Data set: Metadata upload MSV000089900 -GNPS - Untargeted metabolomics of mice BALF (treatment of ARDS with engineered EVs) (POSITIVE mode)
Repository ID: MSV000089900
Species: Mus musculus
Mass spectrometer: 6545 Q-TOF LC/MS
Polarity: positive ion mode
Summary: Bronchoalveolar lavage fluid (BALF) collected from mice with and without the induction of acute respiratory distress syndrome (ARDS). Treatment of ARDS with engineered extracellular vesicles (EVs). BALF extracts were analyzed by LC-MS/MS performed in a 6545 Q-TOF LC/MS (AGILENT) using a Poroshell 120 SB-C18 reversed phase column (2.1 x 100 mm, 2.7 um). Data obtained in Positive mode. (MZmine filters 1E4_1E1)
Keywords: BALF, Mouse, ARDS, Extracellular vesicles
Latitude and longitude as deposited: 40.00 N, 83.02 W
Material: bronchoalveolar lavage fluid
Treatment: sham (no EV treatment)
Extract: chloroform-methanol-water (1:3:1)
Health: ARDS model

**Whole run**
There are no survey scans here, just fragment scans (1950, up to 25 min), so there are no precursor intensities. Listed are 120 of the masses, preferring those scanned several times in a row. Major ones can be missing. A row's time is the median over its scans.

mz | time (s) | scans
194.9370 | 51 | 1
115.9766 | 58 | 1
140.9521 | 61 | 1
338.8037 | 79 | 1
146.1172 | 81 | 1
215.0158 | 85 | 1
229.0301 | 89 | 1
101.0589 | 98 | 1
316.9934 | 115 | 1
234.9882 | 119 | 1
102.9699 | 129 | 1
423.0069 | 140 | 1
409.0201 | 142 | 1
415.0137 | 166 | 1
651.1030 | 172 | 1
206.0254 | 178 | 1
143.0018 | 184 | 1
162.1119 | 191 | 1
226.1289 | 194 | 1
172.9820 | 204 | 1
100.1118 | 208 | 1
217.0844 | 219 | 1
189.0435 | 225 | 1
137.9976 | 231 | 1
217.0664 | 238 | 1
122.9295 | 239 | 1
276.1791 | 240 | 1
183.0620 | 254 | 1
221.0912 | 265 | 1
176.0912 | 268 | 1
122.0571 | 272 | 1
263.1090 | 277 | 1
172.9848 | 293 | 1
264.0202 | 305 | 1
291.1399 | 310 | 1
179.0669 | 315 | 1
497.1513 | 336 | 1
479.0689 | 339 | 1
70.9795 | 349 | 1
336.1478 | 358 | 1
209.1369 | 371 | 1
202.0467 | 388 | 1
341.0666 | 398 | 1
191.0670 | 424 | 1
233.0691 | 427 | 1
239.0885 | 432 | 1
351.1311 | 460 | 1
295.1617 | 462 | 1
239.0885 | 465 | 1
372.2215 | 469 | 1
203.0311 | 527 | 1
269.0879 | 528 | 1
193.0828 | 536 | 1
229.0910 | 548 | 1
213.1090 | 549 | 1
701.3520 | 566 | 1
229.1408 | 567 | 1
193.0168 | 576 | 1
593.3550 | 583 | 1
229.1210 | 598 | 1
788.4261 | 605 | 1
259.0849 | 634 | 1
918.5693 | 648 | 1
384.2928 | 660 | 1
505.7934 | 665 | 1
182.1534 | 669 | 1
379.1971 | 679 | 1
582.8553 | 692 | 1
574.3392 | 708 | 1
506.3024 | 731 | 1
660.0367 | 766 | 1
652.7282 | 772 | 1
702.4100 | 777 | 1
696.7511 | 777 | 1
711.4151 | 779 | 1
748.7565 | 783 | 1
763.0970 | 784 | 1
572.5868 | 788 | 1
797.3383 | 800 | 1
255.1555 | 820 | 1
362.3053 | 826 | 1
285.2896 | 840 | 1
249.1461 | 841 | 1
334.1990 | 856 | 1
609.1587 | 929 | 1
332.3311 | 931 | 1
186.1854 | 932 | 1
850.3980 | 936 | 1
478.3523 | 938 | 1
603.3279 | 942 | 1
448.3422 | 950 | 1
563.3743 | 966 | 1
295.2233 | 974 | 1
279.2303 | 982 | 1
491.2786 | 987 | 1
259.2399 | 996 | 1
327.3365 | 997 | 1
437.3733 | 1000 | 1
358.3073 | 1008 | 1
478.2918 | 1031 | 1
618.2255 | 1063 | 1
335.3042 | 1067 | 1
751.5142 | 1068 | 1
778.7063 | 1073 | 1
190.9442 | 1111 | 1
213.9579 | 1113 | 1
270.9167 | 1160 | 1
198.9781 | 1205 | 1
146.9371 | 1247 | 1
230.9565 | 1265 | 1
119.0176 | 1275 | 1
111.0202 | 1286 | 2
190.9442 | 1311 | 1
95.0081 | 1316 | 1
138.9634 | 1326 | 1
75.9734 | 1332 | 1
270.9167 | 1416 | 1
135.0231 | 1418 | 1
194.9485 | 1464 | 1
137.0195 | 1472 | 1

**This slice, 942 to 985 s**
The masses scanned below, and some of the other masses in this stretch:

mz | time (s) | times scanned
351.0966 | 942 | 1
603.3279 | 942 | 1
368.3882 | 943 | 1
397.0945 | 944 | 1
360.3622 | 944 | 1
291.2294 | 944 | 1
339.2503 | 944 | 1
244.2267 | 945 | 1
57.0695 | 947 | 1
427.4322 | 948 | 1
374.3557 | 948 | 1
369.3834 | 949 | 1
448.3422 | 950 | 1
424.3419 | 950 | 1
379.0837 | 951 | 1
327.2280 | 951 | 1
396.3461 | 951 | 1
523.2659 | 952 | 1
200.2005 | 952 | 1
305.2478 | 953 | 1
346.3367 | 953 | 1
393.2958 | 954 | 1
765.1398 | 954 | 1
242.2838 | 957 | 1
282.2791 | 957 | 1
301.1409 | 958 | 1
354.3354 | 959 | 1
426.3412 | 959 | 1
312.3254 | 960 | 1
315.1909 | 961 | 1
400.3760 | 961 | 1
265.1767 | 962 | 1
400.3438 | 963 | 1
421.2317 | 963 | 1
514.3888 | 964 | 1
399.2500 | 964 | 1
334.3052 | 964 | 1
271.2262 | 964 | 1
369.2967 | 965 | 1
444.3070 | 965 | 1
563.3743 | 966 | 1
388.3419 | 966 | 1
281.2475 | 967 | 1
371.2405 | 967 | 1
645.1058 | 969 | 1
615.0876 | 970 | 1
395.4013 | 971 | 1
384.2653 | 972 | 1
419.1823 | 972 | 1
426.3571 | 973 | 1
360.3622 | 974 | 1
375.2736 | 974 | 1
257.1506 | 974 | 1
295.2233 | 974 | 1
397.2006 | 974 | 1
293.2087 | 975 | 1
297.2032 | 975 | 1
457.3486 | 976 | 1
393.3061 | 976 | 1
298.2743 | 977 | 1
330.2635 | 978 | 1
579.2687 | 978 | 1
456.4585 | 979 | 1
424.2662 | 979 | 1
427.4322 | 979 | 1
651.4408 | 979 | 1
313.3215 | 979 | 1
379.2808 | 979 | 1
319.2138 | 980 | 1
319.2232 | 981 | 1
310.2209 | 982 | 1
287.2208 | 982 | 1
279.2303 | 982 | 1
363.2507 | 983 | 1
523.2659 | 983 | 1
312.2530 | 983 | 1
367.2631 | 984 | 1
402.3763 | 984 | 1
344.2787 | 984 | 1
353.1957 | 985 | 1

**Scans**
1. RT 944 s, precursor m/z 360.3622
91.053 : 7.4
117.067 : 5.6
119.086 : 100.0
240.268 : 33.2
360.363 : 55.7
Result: Assigned product ions: 240.268 C16H34N+, 119.086 C9H11+, 91.053 C7H7+. [M]+ of C25H46N; a weak lead is (4-ethylphenyl)methyl-dimethyl-tetradecylazanium, CCCCCCCCCCCCCC[N+](C)(C)Cc1ccc(CC)cc1 or something close to it. Estimated probability 0.62.

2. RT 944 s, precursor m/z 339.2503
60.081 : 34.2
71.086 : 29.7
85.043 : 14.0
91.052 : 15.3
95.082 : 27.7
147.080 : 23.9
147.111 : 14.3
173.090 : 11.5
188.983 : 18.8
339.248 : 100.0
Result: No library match. No confident formula.

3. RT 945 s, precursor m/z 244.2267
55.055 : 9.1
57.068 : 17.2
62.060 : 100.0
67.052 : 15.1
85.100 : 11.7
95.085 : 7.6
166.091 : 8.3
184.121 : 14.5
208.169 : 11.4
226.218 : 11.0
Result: Assigned product ions: 95.085 C7H11+, 85.100 C6H13+, 62.060 C2H8NO+. Lipid: NAE 12:0 (C14H29NO2, [M+H]+).

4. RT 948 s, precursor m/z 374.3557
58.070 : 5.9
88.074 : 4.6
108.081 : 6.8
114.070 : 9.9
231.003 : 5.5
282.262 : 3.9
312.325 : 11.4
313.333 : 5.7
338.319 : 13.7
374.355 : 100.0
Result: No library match. No confident formula.

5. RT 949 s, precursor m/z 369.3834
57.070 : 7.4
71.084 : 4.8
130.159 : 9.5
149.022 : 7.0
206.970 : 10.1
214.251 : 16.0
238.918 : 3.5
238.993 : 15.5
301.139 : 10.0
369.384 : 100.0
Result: Peaks explained: 130.159 C8H20N+, 57.070 C4H9+. Tentative composition C23H49N2O+.

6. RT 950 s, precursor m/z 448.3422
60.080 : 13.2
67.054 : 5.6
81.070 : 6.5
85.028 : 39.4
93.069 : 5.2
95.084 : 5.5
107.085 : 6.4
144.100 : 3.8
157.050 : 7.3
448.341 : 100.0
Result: Assigned product ions: 85.028 C4H5O2+, 60.080 C3H10N+. acylcarnitine; CAR 20:4; C27H45NO4; [M+H]+.

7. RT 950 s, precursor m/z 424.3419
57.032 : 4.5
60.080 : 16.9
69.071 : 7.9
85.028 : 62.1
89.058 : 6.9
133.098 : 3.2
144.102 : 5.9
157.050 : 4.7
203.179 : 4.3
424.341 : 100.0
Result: Ion formula C25H46NO4+; adduct and structure open. This scan alone may not settle the call. Estimated probability 0.96.

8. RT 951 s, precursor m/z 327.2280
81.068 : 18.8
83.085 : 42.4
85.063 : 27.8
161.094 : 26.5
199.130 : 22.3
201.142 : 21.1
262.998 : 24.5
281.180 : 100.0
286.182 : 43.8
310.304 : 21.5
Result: Ion formula C20H32NaO2+; adduct and structure open. This ion alone may not settle the call.

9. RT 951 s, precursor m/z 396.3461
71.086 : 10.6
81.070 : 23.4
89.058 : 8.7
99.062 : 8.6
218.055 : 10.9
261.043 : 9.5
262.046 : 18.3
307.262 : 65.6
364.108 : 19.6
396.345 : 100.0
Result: Tentative composition C24H46NO3+. Estimated probability 0.62.

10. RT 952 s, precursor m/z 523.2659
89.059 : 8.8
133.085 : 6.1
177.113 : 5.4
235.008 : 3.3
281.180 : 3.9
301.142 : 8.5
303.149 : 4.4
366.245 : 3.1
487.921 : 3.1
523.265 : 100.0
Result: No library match. No confident formula.

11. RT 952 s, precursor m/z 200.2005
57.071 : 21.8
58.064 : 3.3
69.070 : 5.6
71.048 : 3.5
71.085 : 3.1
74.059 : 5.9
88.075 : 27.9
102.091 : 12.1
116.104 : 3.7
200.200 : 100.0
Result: Assigned product ions: 102.091 C5H12NO+, 88.075 C4H10NO+, 74.059 C3H8NO+, 57.071 C4H9+. Likely Dodecanamide, CCCCCCCCCCCC(N)=O or a close isomer (C12H25NO, [M+H]+). Estimated probability 0.75. Likely class: Fatty Acyls.

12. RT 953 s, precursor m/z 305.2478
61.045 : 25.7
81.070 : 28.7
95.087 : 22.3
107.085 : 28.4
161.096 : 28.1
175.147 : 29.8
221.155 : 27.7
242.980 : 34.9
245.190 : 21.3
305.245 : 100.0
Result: Assigned product ions: 175.147 C13H19+, 161.096 C11H13O+, 107.085 C8H11+, 81.070 C6H9+. Ion formula C20H33O2+; adduct and structure open.

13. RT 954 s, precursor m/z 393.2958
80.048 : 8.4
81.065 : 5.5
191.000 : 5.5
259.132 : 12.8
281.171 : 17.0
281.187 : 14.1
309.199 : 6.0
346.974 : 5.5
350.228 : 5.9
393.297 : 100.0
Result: Ion formula C22H42NaO4+; adduct and structure open. This ion alone may not settle the call.

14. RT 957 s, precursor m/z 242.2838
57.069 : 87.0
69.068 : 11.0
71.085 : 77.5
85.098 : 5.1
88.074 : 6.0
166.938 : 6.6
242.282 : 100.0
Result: Assigned ions: 71.085 C5H11+, 57.069 C4H9+. Ion formula C16H36N+; adduct and structure open. Estimated probability 1.00.

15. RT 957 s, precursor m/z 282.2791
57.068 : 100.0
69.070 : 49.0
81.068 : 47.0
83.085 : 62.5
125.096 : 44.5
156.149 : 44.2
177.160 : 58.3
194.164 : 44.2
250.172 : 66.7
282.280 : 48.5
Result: Ion formula C18H36NO+; adduct and structure open. This scan alone may not settle the call. Some main peaks are unassigned, so the spectrum may be mixed.

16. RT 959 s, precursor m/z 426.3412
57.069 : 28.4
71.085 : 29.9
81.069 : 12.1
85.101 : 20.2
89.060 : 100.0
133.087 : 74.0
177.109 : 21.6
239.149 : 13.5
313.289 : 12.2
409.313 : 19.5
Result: Assigned ions: 89.060 C4H9O2+, 85.101 C6H13+, 71.085 C5H11+, 57.069 C4H9+. [M+NH4]+ of C21H44O7; a weak lead is CCCCCCCCCOCCOCCOCCOCCOCCOCCO or something close to it. Estimated probability 0.51.
Structure candidates for C21H44O7 [M+NH4]+, most likely first: 37% CCCCCCCCCOCCOCCOCCOCCOCCOCCO | 4% CC(C)CCCCCCOCCOCCOCCOCCOCCOCCO (in silico) | 59% none of these

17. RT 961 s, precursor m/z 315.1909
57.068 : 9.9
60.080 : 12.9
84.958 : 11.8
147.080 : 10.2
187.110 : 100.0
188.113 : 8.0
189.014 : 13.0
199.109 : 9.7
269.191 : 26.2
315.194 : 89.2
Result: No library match. Candidate ion formulas, none certain: C15H27N2O5+ 0.14.

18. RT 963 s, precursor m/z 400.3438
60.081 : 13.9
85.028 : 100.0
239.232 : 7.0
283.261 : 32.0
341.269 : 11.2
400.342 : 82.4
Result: Fragment formulas: 341.269 C20H37O4+, 85.028 C4H5O2+, 60.081 C3H10N+. Tentative: CAR 16:0 (C23H45NO4, [M+H]+). Branching and the place of the chain on the backbone are not determined.

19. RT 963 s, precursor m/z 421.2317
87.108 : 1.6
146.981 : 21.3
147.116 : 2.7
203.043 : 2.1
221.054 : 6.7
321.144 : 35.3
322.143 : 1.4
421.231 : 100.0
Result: Assigned ions: 321.144 C12H27NaO6P+, 146.981 C2H5NaO4P+. C18H39NaO7P+; most likely C18H39O7P as [M+Na]+. No structure assigned. Estimated probability 0.97.
Structure candidates for C18H39O7P [M+Na]+, most likely first: 17% Tri(butoxyethyl)phosphate, CCCCOCCOP(=O)(OCCOCCCC)OCCOCCCC | 83% none of these

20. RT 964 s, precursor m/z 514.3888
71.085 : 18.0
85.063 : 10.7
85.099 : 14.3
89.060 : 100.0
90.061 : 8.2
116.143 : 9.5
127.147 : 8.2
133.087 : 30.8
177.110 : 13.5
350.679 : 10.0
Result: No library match. No confident formula.

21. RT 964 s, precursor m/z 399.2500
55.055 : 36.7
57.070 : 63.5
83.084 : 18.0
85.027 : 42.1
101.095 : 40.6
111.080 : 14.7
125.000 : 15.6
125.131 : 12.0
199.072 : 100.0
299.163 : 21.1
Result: Comes out with scan 19, and together they fit one molecule, C18H39O7P, as [M+Na]+ there and [M+H]+ here. That would make the ion C18H40O7P+.

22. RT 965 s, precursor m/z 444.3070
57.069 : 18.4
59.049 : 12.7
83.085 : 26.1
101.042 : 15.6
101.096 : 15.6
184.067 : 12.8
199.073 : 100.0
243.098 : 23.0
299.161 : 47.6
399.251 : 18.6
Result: Comes out with scan 18, and the two masses fit one molecule, C23H45NO4, as [M+H]+ there and [M+2Na-H]+ here. Without that clue: Tentative composition C20H47NO7P+. This scan alone may not settle the call.

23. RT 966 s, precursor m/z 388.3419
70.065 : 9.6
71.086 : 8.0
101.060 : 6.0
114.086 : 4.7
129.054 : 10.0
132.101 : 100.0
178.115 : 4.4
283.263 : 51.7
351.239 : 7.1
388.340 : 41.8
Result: Fragment formulas: 283.263 C18H35O2+, 132.101 C6H14NO2+, 129.054 C6H9O3+. C22H46NO4+; most likely C22H45NO4 as [M+H]+. No structure assigned. Estimated probability 0.93.
Structure candidates for C22H45NO4 [M+H]+, most likely first: 43% 2-[bis(2-hydroxyethyl)amino]ethyl hexadecanoate, CCCCCCCCCCCCCCCC(=O)OCCN(CCO)CCO | 57% none of these

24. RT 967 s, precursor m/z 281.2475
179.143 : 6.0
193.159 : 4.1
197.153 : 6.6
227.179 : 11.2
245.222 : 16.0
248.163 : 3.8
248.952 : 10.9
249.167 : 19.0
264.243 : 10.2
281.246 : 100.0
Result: Tentative composition C18H33O2+. This scan alone may not settle the call.

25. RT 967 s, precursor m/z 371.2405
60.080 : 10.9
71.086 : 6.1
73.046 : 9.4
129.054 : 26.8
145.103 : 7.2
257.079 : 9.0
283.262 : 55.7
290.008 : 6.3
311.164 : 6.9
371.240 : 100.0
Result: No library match. No confident formula.

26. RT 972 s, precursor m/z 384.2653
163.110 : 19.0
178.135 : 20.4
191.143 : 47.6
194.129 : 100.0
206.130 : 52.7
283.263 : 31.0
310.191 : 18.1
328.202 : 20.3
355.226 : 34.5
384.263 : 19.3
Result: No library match. Candidate ion formulas, none certain: C21H39NO3P+ 0.27. Neutral losses: C4H8 to 328.202.

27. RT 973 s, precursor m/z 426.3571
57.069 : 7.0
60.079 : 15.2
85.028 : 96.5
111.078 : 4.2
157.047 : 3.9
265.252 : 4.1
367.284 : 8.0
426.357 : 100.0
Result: Fragments: 367.284 C22H39O4+, 265.252 C18H33O+, 85.028 C4H5O2+, 60.079 C3H10N+, 57.069 C4H9+. Level 3: CAR 18:1 | C25H47NO4 | [M+H]+. Double-bond position and branching are not determined.

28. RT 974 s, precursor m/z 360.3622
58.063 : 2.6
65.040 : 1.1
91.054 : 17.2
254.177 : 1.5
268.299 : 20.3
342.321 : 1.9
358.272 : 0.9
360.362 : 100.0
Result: Fragment formulas: 268.299 C18H38N+, 91.054 C7H7+. Cetalkonium, CCCCCCCCCCCCCCCC[N+](C)(C)Cc1ccccc1 or a close isomer (C25H46N, [M]+). Estimated probability 0.95.

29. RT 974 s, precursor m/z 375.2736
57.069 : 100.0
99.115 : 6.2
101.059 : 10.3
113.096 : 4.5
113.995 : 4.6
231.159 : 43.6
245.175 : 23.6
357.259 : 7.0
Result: Peaks explained: 245.175 C13H25O4+, 231.159 C12H23O4+, 101.059 C5H9O2+, 57.069 C4H9+. C20H39O6+; most likely C20H38O6 as [M+H]+. No structure assigned. Estimated probability 0.97.
Structure candidates for C20H38O6 [M+H]+, most likely first: 19% CCCCC(CC)C(=O)OCC(CO)(CO)COC(=O)C(CC)CCC (in silico) | 81% none of these

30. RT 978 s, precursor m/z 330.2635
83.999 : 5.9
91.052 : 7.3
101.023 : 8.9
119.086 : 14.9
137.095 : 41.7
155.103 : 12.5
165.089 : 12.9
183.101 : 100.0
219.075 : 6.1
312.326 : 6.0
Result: Assigned ions: 137.095 C9H13O+, 119.086 C9H11+, 101.023 C4H5O3+. Tentative composition C18H36NO4+. Some main peaks are unassigned, so the spectrum may be mixed.

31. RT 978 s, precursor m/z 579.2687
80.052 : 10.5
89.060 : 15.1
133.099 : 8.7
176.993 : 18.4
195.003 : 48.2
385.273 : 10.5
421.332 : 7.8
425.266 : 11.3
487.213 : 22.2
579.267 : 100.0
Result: A weak lead: LPG 22:6, C28H45O9P, [M+Na]+. This ion alone may not settle the call. Estimated probability 0.55.

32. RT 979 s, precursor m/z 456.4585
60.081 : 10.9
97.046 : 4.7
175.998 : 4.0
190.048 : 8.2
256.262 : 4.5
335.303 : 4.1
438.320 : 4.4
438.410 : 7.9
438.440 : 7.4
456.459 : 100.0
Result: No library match. No confident formula.

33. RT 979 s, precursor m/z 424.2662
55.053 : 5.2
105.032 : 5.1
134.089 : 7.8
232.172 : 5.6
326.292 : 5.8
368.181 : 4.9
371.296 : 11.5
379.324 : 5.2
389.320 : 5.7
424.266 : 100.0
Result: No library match. No confident formula.

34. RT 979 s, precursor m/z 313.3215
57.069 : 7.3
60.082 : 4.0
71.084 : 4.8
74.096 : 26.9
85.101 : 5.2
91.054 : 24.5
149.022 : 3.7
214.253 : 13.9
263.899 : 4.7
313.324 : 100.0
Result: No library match. Candidate ion formulas, none certain: C19H41N2O+ 0.84. The first would be C19H40N2O as [M+H]+. Assuming C19H41N2O+: peaks explained: 214.253 C14H32N+, 91.054 C7H7+, 85.101 C6H13+, 74.096 C4H12N+, 71.084 C5H11+, 57.069 C4H9+.

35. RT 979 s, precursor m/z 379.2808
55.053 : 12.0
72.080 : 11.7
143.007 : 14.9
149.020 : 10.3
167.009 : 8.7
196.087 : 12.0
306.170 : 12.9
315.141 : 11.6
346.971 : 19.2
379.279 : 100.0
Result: Tentative composition C21H40NaO4+. This ion alone may not settle the call.

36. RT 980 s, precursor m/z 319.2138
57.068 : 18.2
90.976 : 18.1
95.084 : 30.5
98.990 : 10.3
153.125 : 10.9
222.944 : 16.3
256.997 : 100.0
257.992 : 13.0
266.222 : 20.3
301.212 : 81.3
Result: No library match. No confident formula.

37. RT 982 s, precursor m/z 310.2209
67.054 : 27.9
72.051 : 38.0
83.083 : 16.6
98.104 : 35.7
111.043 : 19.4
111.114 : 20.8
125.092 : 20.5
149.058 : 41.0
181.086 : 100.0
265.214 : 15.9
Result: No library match. No confident formula.

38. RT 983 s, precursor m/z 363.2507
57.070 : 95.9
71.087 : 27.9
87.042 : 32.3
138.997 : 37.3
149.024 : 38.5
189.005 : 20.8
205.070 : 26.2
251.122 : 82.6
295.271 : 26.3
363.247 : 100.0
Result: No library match. No confident formula.

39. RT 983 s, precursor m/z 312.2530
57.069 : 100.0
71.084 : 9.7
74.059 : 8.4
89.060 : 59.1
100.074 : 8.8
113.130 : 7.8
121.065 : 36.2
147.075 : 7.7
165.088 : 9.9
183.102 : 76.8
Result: C18H34NO3+; most likely C18H30O3 as [M+NH4]+. No structure assigned. This scan alone may not settle the call. Estimated probability 0.91.
Structure candidates for C18H30O3 [M+NH4]+, most likely first: 47% NP-40, CC(C)(C)CC(C)(C)c1ccc(OCCOCCO)cc1 | 4% 2-[2-[2-(2,4,4-trimethylpentan-2-yl)phenoxy]ethoxy]ethanol, CC(C)(C)CC(C)(C)c1ccccc1OCCOCCO | 49% none of these

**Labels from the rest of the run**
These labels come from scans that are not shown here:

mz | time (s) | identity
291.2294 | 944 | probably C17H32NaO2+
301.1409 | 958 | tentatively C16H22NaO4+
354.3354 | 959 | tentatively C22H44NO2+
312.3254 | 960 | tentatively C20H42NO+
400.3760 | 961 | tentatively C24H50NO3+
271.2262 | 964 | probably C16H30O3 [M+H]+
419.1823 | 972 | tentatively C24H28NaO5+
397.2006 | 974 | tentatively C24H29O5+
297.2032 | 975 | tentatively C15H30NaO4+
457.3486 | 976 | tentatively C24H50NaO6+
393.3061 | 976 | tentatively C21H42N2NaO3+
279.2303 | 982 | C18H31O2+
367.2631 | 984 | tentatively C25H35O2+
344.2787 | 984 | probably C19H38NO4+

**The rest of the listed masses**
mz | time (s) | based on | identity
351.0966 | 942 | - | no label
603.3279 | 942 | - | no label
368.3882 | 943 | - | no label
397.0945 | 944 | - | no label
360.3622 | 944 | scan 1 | tentatively (4-ethylphenyl)methyl-dimethyl-tetradecylazanium or an isomer, C25H46N [M]+, usually a lab contaminant
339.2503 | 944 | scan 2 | no label
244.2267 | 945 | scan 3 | NAE 12:0, C14H29NO2 [M+H]+
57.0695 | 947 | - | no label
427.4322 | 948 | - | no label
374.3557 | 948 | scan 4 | no label
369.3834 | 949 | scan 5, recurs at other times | tentatively C23H49N2O+ (perhaps background, or a peak's tail)
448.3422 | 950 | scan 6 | CAR 20:4, C27H45NO4 [M+H]+
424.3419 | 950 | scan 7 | probably C25H46NO4+
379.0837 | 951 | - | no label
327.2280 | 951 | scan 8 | probably C20H32NaO2+
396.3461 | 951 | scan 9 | tentatively C24H46NO3+
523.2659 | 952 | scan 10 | no label
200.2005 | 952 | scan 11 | likely Dodecanamide or an isomer, C12H25NO [M+H]+, usually a lab contaminant
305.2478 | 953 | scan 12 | probably C20H33O2+
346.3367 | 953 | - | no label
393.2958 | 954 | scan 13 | probably C22H42NaO4+
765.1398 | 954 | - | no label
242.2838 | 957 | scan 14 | C16H36N+
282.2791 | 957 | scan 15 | probably C18H36NO+ (the spectrum may be mixed)
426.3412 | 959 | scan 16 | tentatively CCCCCCCCCOCCOCCOCCOCCOCCOCCO or an isomer, C21H44O7 [M+NH4]+, usually a lab contaminant
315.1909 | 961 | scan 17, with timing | probably [M+2Na-H]+ of the molecule that gives 271.2262 (C16H30O3)
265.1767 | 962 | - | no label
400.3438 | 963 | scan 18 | tentatively CAR 16:0 or an isomer, C23H45NO4 [M+H]+
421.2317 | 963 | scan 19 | probably C18H39O7P [M+Na]+
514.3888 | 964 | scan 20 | no label
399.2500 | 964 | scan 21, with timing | probably [M+H]+ of the molecule that gives 421.2317 (C18H39O7P)
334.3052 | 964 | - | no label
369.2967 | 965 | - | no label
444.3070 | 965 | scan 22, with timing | tentatively C20H47NO7P+, though it may just be [M+2Na-H]+ of the molecule that gives 400.3438 (tentatively CAR 16:0 or an isomer)
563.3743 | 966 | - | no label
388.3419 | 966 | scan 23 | probably C22H45NO4 [M+H]+
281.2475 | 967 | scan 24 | tentatively C18H33O2+
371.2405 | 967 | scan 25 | no label
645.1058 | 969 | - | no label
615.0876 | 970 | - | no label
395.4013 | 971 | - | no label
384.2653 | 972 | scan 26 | no label
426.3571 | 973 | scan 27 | CAR 18:1, C25H47NO4 [M+H]+
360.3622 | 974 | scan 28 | Cetalkonium or an isomer, C25H46N [M]+, usually a lab contaminant
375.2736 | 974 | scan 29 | probably C20H38O6 [M+H]+
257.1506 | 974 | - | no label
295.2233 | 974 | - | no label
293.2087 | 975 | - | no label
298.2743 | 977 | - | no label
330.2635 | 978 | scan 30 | tentatively C18H36NO4+ (the spectrum may be mixed)
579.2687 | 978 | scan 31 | tentatively LPG 22:6, C28H45O9P [M+Na]+
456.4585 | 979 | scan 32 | no label
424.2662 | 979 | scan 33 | no label
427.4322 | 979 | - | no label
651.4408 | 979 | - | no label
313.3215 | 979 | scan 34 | no label
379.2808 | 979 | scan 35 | tentatively C21H40NaO4+
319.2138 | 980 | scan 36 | no label
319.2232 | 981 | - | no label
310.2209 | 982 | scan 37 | no label
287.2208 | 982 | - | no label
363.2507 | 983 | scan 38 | no label
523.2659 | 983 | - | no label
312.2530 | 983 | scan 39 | probably C18H30O3 [M+NH4]+
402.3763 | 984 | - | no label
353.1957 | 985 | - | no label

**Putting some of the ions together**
- At 963 s, 2 masses probably come from one molecule, C18H39O7P: 421.2317 [M+Na]+ and 399.2500 [M+H]+.
- At 964 s, 2 masses probably come from one molecule, C16H30O3: 271.2262 [M+H]+ and 315.1909 [M+2Na-H]+.